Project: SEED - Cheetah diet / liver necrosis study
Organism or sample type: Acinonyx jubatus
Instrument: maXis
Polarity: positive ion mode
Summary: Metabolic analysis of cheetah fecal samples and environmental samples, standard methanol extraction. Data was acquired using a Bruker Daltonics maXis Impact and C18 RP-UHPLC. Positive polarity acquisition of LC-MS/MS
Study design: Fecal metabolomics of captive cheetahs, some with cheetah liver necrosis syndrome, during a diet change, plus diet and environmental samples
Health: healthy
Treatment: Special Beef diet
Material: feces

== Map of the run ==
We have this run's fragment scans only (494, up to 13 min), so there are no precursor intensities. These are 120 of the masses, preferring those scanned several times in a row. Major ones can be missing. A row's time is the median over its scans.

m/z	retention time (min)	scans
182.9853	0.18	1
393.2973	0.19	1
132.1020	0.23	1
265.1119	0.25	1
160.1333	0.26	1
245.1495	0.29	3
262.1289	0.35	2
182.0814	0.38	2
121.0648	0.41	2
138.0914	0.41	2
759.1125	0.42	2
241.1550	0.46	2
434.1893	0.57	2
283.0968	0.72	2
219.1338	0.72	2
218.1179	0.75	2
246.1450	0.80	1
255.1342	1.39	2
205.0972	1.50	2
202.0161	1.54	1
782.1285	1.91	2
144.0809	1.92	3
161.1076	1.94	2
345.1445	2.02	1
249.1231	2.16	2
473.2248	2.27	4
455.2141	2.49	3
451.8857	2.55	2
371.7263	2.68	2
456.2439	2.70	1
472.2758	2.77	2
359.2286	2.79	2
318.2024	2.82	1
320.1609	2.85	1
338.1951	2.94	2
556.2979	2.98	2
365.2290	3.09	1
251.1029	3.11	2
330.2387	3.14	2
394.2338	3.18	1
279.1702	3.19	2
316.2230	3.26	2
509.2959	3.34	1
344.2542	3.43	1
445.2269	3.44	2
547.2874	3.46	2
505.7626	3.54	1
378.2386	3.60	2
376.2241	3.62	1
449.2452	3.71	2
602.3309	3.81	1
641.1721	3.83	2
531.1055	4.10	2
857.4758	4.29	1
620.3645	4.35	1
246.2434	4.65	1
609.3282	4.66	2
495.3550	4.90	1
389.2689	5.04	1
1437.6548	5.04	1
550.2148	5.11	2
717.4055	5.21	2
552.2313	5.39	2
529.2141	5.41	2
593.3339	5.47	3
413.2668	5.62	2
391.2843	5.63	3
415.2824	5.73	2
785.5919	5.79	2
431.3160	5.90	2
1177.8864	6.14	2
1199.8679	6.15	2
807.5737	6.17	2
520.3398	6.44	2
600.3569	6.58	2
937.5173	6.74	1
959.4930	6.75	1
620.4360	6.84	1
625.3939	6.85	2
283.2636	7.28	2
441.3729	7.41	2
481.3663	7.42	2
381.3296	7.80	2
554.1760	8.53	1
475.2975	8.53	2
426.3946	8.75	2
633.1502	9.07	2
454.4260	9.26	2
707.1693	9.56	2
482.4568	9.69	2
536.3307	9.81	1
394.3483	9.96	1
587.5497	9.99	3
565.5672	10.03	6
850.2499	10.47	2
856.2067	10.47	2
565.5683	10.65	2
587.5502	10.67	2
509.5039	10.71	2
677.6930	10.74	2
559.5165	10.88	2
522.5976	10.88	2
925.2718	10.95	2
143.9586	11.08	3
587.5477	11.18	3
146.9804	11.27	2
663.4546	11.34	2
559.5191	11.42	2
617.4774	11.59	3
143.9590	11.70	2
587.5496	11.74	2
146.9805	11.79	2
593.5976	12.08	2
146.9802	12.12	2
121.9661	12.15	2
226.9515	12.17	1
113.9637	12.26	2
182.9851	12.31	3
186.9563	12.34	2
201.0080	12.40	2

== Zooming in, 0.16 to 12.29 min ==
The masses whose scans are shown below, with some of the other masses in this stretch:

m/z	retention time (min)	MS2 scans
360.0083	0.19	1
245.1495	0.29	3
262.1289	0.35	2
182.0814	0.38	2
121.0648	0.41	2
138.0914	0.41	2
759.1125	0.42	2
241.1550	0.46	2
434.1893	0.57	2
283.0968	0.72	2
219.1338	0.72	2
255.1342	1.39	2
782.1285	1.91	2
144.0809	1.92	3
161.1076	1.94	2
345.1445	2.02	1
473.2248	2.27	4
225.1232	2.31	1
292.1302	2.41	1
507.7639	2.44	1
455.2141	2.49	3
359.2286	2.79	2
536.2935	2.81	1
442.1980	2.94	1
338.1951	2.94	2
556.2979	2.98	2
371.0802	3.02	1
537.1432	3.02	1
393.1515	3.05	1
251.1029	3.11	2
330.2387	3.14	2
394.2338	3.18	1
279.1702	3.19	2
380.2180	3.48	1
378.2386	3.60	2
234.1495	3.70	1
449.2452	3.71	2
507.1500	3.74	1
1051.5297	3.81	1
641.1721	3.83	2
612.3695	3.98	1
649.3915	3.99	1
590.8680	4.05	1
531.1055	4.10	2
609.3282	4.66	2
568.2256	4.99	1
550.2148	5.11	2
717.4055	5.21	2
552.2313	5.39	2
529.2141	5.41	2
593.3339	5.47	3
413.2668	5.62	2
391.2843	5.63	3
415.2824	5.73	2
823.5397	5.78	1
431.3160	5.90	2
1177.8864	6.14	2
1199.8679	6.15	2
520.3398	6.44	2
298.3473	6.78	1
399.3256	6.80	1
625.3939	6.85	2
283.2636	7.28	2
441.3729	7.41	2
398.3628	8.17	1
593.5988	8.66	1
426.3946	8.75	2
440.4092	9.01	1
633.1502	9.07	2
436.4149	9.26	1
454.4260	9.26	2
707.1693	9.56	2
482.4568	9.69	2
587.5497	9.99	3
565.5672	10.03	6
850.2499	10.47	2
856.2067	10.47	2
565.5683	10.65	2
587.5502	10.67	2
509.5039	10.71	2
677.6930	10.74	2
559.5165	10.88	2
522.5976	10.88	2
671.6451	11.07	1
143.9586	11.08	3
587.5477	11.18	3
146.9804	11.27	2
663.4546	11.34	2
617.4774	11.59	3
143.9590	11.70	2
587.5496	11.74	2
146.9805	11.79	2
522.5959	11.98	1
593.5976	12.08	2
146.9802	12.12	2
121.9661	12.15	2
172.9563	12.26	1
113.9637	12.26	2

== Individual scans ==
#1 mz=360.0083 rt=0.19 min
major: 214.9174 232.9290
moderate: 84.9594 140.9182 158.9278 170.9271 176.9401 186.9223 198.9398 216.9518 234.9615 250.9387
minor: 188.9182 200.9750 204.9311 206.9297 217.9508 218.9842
Reads as inorganic or metal-containing ion. Estimated probability 0.80.

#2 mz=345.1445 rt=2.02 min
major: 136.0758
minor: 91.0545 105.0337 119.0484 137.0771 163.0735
Assigned product ions: 136.0758 C8H10NO+, 119.0484 C8H7O+, 105.0337 C7H5O+, 91.0545 C7H7+. Tentatively Tyr-Tyr, NC(Cc1ccc(O)cc1)C(=O)NC(Cc1ccc(O)cc1)C(=O)O or a related isomer (C18H20N2O5, [M+H]+). Estimated probability 0.68. Likely class: Carboxylic acids and derivatives.

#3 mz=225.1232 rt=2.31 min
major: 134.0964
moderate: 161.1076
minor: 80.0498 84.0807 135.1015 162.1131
Neutral losses: CH2O2 + H2O to 161.1076. Assigned ions: 161.1076 C10H13N2+, 134.0964 C9H12N+, 84.0807 C5H10N+. Tentative composition C11H17N2O3+. Estimated probability 0.63.

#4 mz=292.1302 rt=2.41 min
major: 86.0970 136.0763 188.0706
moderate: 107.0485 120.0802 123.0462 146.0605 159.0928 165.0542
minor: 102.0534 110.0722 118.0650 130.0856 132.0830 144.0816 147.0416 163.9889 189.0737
C14H18N3O4+; most likely C14H17N3O4 as [M+H]+. No structure assigned. Estimated probability 0.88. Likely class: Carboxylic acids and derivatives.
Candidates for C14H17N3O4 [M+H]+, with the chance of each: NC(CO)C(=O)NC(Cc1c[nH]c2ccccc12)C(=O)O, p=0.49; NC(COC(=O)C(N)Cc1c[nH]c2ccccc12)C(=O)O, p=0.04; something else, p=0.47

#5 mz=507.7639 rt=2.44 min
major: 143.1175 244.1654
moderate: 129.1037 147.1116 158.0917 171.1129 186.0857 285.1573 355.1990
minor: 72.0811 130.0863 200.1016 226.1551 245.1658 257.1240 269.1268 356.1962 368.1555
Low-mass fragments fit 171.1129 C8H15N2O2+, 130.0863 C6H12NO2+, 72.0811 C4H10N+. No confident formula. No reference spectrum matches.

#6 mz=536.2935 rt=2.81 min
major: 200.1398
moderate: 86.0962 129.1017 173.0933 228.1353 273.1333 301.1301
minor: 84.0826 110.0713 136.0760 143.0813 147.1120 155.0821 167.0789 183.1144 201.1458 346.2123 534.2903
Low-mass fragments fit 155.0821 C7H11N2O2+, 143.0813 C6H11N2O2+, 136.0760 C8H10NO+, 110.0713 C5H8N3+, 86.0962 C5H12N+. No confident formula. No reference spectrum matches.

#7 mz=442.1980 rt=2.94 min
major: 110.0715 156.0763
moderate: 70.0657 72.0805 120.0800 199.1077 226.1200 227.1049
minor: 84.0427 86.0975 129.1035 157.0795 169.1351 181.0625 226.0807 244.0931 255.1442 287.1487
Tentative composition C23H28N3O6+. Estimated probability 0.54.

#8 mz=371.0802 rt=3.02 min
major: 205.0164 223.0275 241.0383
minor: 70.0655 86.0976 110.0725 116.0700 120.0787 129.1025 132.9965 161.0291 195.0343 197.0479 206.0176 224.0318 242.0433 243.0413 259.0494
Low-mass fragments fit 129.1025 C6H13N2O+, 116.0700 C5H10NO2+, 70.0655 C4H8N+. No confident formula. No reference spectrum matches.

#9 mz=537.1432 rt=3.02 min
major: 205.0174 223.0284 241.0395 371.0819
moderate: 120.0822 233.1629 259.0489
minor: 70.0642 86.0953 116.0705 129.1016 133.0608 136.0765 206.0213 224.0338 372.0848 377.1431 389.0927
Low-mass fragments fit 116.0705 C5H10NO2+. No confident formula. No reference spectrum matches.

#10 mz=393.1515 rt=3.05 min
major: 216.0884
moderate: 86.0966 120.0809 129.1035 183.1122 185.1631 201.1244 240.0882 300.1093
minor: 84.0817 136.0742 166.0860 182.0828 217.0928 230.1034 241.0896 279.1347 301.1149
Tentatively COC(=O)NC(C(=O)OC)C(O)Cc1c(C)nc2n(C)c3nc[nH]c3c(=O)n12 (C16H20N6O6, [M+H]+). Estimated probability 0.52.
Candidates for C16H20N6O6 [M+H]+, with the chance of each: COC(=O)NC(C(=O)OC)C(O)Cc1c(C)nc2n(C)c3nc[nH]c3c(=O)n12, p=0.52; something else, p=0.48

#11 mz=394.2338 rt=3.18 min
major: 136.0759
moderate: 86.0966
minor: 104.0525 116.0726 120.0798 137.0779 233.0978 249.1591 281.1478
C20H32N3O5+; most likely C20H31N3O5 as [M+H]+. No structure assigned. Estimated probability 0.98.
Candidates for C20H31N3O5 [M+H]+, with the chance of each: Leu-Tyr-Val, CC(C)CC(N)C(=O)NC(Cc1ccc(O)cc1)C(=O)NC(C(=O)O)C(C)C, p=0.06; Tyr-Ile-Val, CCC(C)C(NC(=O)C(N)Cc1ccc(O)cc1)C(=O)NC(C(=O)O)C(C)C, p=0.04; something else, p=0.90

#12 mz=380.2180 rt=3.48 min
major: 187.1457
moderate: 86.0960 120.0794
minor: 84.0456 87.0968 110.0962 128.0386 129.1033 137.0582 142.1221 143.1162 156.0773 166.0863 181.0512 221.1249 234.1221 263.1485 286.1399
Assigned product ions: 286.1399 C12H20N3O5+, 156.0773 C6H10N3O2+, 142.1221 C8H16NO+, 86.0960 C5H12N+. The ion is C19H30N3O5+.

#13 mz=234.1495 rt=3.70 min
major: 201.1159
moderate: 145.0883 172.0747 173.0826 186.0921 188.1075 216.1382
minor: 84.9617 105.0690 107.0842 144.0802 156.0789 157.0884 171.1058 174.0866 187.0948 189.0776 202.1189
Neutral losses: H2O to 216.1382, C2H6O to 188.1075. Low-mass fragments fit 144.0802 C10H10N+. No confident formula. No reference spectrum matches.

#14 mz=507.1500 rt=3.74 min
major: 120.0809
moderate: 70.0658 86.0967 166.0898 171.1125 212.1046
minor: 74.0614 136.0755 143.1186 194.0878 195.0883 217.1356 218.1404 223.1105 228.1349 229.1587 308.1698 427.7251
Tentative composition C24H20N8NaO4+. This scan alone may not settle the call. Estimated probability 0.72.
Candidates for C12H10N4O2 [2M+Na]+, with the chance of each: lumichrome, Cc1cc2nc3[nH]c(=O)[nH]c(=O)c3nc2cc1C, p=0.26; Disperse orange 3, Nc1ccc(N=Nc2ccc([N+](=O)[O-])cc2)cc1, p=0.05; something else, p=0.69

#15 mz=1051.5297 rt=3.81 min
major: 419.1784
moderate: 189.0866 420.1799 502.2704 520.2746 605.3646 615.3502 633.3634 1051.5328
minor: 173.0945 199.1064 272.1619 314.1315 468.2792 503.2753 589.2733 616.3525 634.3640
No confident formula. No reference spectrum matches.

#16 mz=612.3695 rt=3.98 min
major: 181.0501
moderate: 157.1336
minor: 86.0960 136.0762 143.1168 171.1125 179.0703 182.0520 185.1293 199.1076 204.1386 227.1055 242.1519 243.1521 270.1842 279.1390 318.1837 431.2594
Low-mass fragments fit 157.1336 C8H17N2O+, 136.0762 C8H10NO+, 86.0960 C5H12N+. No confident formula. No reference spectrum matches.

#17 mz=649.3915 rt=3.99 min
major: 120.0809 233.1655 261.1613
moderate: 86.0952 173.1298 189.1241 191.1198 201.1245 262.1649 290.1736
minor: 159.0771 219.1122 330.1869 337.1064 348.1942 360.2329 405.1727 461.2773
Fragment formulas: 233.1655 C14H21N2O+, 219.1122 C12H15N2O2+, 189.1241 C8H17N2O3+, 120.0809 C8H10N+. C32H53N6O8+; most likely C32H52N6O8 as [M+H]+. No structure assigned. Estimated probability 0.95. Likely class: Polypeptides.

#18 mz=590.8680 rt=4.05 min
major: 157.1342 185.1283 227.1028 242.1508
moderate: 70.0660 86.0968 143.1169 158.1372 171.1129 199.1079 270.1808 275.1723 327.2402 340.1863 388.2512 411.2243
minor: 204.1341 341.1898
Low-mass fragments fit 171.1129 C8H15N2O2+, 157.1342 C8H17N2O+, 86.0968 C5H12N+. No confident formula. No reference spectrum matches.

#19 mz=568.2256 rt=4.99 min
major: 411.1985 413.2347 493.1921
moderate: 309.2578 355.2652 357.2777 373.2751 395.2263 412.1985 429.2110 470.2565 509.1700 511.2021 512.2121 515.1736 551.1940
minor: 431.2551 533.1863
Neutral losses: C2H5NO2 to 493.1921. No confident formula. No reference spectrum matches.

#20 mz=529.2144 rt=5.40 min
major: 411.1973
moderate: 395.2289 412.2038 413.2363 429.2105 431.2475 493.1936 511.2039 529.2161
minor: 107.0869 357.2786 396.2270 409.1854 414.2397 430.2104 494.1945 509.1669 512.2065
Neutral losses: H2O to 511.2039, 2 H2O to 493.1936. No confident formula. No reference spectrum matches.

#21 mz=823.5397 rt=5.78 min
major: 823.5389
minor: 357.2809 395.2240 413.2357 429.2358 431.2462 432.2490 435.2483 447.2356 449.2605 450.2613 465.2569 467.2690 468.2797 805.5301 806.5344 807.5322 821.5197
Neutral losses: H2O to 805.5301. No confident formula. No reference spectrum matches.

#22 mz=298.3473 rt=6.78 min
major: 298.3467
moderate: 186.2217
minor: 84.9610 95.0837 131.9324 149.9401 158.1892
The ion is C20H44N+. This scan alone may not settle the call.

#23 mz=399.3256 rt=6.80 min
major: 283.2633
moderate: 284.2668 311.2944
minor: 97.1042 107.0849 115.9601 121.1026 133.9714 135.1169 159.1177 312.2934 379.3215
The ion is C27H43O2+. Estimated probability 0.95. Likely class: Steroids and steroid derivatives. This scan alone may not settle the call.
Candidates, with the chance of each: 3beta,7beta-Dihydroxy-5beta-cholestan-26-oic acid, CC(CCCC(C)C1CCC2C3C(O)CC4CC(O)CCC4(C)C3CCC12C)C(=O)O as [M+H-2H2O]+, p=0.19; 3-hydroxy-5-cholestenoic acid, CC(CCCC(C)C1CCC2C3CC=C4CC(O)CCC4(C)C3CCC12C)C(=O)O as [M+H-H2O]+, p=0.18; something else, p=0.63

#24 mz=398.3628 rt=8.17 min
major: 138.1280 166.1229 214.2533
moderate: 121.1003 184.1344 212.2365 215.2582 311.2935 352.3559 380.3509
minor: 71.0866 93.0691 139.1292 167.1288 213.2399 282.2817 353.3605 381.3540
C24H48NO3+; most likely C24H47NO3 as [M+H]+. No structure assigned. Estimated probability 0.79. Likely class: Fatty Acyls.
Candidates for C24H47NO3 [M+H]+, with the chance of each: CCCCCCCCCCCCCCNC(=O)CCCCCCCCC(=O)O (in silico), p=0.20; something else, p=0.80

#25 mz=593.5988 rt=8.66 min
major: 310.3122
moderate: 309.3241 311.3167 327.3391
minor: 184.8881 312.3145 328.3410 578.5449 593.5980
Tentative composition C38H77N2O2+. The call may need more than this one scan.

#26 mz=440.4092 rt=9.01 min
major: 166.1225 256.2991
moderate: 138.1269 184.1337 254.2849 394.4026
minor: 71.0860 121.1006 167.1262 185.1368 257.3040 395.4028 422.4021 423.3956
Neutral losses: CH2O2 to 394.4026. Tentative composition C27H54NO3+. Estimated probability 0.76.

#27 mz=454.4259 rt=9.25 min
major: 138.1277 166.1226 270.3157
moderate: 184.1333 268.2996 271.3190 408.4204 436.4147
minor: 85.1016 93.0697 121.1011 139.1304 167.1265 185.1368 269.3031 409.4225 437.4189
Neutral losses: H2O to 436.4147, CH2O2 to 408.4204. Tentatively 10-(octadecylamino)-10-oxodecanoic acid, CCCCCCCCCCCCCCCCCCNC(=O)CCCCCCCCC(=O)O or a related isomer (C28H55NO3, [M+H]+). Estimated probability 0.69. Likely class: Fatty Acyls.

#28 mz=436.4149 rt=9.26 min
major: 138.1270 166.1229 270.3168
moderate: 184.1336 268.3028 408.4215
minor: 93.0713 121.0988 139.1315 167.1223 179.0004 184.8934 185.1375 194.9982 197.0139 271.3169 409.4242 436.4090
Comes out with scan 27, and together they fit one molecule, C28H55NO3, as [M+H]+ there and [M+H-H2O]+ here. The ion is then C28H54NO2+.

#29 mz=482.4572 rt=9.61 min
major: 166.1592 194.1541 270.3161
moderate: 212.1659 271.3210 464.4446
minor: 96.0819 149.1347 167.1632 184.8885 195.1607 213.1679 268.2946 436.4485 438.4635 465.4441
C30H60NO3+; most likely C30H59NO3 as [M+H]+. No structure assigned. Estimated probability 0.80. Likely class: Fatty Acyls. This scan alone may not settle the call.
Candidates for C30H59NO3 [M+H]+, with the chance of each: CCCCCCCCCCCCCCCCCCCCNC(=O)CCCCCCCCC(=O)O (in silico), p=0.15; something else, p=0.85

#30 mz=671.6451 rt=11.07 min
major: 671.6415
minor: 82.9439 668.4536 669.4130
Tentative composition C42H84N2NaO2+. Another ion of the same compound would help confirm this.

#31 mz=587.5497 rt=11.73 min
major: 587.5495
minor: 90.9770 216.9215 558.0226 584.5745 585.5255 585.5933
Reads as inorganic or metal-containing ion. Estimated probability 0.80.

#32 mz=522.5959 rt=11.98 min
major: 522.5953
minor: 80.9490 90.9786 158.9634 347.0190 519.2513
Reads as inorganic or metal-containing ion. Estimated probability 0.65.

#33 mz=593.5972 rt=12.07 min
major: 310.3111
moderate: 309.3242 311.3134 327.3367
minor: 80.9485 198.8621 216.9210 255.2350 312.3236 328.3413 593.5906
Tentative composition C38H77N2O2+. The call may need more than this one scan. Estimated probability 0.73.
Candidates for C38H76N2O2 [M+H]+, with the chance of each: CCCCCCCCCCCCCCCCCC(=O)NCCNC(=O)CCCCCCCCCCCCCCCCC, p=0.45; N-(2-aminoethyl)-N-octadecanoyloctadecanamide, CCCCCCCCCCCCCCCCCC(=O)N(CCN)C(=O)CCCCCCCCCCCCCCCCC, p=0.03; something else, p=0.52

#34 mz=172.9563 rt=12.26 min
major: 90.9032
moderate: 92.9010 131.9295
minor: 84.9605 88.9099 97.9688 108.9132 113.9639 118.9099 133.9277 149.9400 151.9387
Reads as inorganic or metal-containing ion. Estimated probability 0.80.

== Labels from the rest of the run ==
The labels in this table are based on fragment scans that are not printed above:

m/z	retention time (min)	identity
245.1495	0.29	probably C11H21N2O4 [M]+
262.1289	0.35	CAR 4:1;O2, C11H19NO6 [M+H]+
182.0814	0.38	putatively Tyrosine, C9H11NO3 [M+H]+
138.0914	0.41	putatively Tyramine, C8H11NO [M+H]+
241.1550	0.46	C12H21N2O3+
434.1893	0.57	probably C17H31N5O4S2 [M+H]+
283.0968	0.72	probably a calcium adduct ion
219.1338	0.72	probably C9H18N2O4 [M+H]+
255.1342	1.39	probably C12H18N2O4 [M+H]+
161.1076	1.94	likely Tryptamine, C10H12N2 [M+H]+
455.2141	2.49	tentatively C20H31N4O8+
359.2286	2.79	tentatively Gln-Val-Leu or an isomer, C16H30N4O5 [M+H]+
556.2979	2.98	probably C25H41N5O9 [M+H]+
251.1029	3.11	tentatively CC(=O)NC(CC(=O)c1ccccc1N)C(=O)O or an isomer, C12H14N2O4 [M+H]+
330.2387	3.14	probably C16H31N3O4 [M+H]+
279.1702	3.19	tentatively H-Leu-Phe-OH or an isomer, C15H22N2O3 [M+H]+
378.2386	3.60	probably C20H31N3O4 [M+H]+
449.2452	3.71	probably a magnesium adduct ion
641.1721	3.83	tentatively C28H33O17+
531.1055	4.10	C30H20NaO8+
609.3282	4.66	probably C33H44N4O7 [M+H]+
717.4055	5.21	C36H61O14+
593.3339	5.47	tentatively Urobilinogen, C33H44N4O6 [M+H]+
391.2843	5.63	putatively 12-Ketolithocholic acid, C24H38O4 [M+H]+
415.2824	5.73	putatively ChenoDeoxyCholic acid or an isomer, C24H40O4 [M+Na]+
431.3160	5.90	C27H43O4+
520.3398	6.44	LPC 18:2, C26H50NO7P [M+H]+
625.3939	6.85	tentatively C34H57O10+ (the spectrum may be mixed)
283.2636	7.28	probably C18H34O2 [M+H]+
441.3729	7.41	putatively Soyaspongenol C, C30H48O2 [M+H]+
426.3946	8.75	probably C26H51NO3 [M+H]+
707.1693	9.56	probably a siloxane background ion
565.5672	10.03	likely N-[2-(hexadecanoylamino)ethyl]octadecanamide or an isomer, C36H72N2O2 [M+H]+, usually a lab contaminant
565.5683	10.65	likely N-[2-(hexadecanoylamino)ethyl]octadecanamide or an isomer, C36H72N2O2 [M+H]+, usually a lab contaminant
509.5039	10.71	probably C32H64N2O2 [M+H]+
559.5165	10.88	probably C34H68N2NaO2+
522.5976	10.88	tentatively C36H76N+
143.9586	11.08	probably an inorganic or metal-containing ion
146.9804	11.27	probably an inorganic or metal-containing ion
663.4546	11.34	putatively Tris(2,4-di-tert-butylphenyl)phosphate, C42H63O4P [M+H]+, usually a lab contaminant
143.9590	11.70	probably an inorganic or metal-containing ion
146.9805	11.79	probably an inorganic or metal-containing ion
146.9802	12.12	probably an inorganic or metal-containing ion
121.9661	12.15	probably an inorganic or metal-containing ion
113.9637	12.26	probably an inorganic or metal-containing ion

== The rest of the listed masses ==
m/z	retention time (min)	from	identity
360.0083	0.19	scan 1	probably an inorganic or metal-containing ion
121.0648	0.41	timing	probably [M+H-NH3]+ of the molecule that gives 138.0914 (putatively Tyramine)
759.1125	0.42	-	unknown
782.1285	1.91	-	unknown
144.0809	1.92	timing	probably [M+H-NH3]+ of the molecule that gives 161.1076 (likely Tryptamine)
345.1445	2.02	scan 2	tentatively Tyr-Tyr or an isomer, C18H20N2O5 [M+H]+
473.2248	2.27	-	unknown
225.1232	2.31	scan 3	tentatively C11H17N2O3+
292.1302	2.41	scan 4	probably C14H17N3O4 [M+H]+
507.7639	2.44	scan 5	unknown
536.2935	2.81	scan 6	unknown
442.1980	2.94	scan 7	tentatively C23H28N3O6+
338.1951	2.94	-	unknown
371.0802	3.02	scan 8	unknown
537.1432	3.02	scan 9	unknown
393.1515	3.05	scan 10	tentatively COC(=O)NC(C(=O)OC)C(O)Cc1c(C)nc2n(C)c3nc[nH]c3c(=O)n12, C16H20N6O6 [M+H]+
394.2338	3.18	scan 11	probably C20H31N3O5 [M+H]+
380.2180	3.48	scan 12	probably C19H30N3O5+
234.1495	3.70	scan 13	unknown
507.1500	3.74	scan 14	tentatively C24H20N8NaO4+
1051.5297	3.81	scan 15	unknown
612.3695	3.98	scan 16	unknown
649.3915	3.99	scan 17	probably C32H52N6O8 [M+H]+
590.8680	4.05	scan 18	unknown
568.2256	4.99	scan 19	unknown
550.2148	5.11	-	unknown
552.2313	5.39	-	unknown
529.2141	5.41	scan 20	unknown
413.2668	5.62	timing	probably [M+Na]+ of the molecule that gives 391.2843 (putatively 12-Ketolithocholic acid)
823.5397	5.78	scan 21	unknown
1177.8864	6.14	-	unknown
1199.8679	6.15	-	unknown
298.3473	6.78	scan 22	probably C20H44N+
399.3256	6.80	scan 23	probably C27H43O2+
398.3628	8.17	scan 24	probably C24H47NO3 [M+H]+
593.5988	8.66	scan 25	tentatively C38H77N2O2+
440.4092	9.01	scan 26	tentatively C27H54NO3+
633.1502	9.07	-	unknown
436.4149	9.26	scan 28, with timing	probably [M+H-H2O]+ of the molecule that gives 454.4260 (tentatively 10-(octadecylamino)-10-oxodecanoic acid or an isomer), usually a lab contaminant
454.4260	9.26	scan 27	tentatively 10-(octadecylamino)-10-oxodecanoic acid or an isomer, C28H55NO3 [M+H]+, usually a lab contaminant
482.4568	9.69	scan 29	probably C30H59NO3 [M+H]+
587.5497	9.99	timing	probably [M+Na]+ of the molecule that gives 565.5672 (likely N-[2-(hexadecanoylamino)ethyl]octadecanamide or an isomer), usually a lab contaminant
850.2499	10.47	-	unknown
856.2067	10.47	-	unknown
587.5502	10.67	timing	probably [M+Na]+ of the molecule that gives 565.5683 (likely N-[2-(hexadecanoylamino)ethyl]octadecanamide or an isomer), usually a lab contaminant
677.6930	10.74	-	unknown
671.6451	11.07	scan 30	tentatively C42H84N2NaO2+
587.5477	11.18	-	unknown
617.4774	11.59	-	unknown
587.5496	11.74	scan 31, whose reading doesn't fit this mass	unknown
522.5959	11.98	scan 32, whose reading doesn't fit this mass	unknown
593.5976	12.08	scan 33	tentatively C38H77N2O2+
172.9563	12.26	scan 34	probably an inorganic or metal-containing ion

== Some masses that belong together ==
- At 0.41 min, 2 masses probably come from one molecule, putatively Tyramine (C8H11NO): 138.0914 [M+H]+ and 121.0648 [M+H-NH3]+.
- At 1.94 min, 2 masses probably come from one molecule, likely Tryptamine (C10H12N2): 161.1076 [M+H]+ and 144.0809 [M+H-NH3]+.
- At 5.63 min, 2 masses probably come from one molecule, putatively 12-Ketolithocholic acid (C24H38O4): 391.2843 [M+H]+ and 413.2668 [M+Na]+.
- At 9.26 min, 2 masses probably come from one molecule, tentatively 10-(octadecylamino)-10-oxodecanoic acid or an isomer (C28H55NO3), usually a lab contaminant: 454.4260 [M+H]+ and 436.4149 [M+H-H2O]+.
- At 10.03 min, 2 masses probably come from one molecule, likely N-[2-(hexadecanoylamino)ethyl]octadecanamide or an isomer (C36H72N2O2), usually a lab contaminant: 565.5672 [M+H]+ and 587.5497 [M+Na]+.
- At 10.65 min, 2 masses probably come from one molecule, likely N-[2-(hexadecanoylamino)ethyl]octadecanamide or an isomer (C36H72N2O2), usually a lab contaminant: 565.5683 [M+H]+ and 587.5502 [M+Na]+.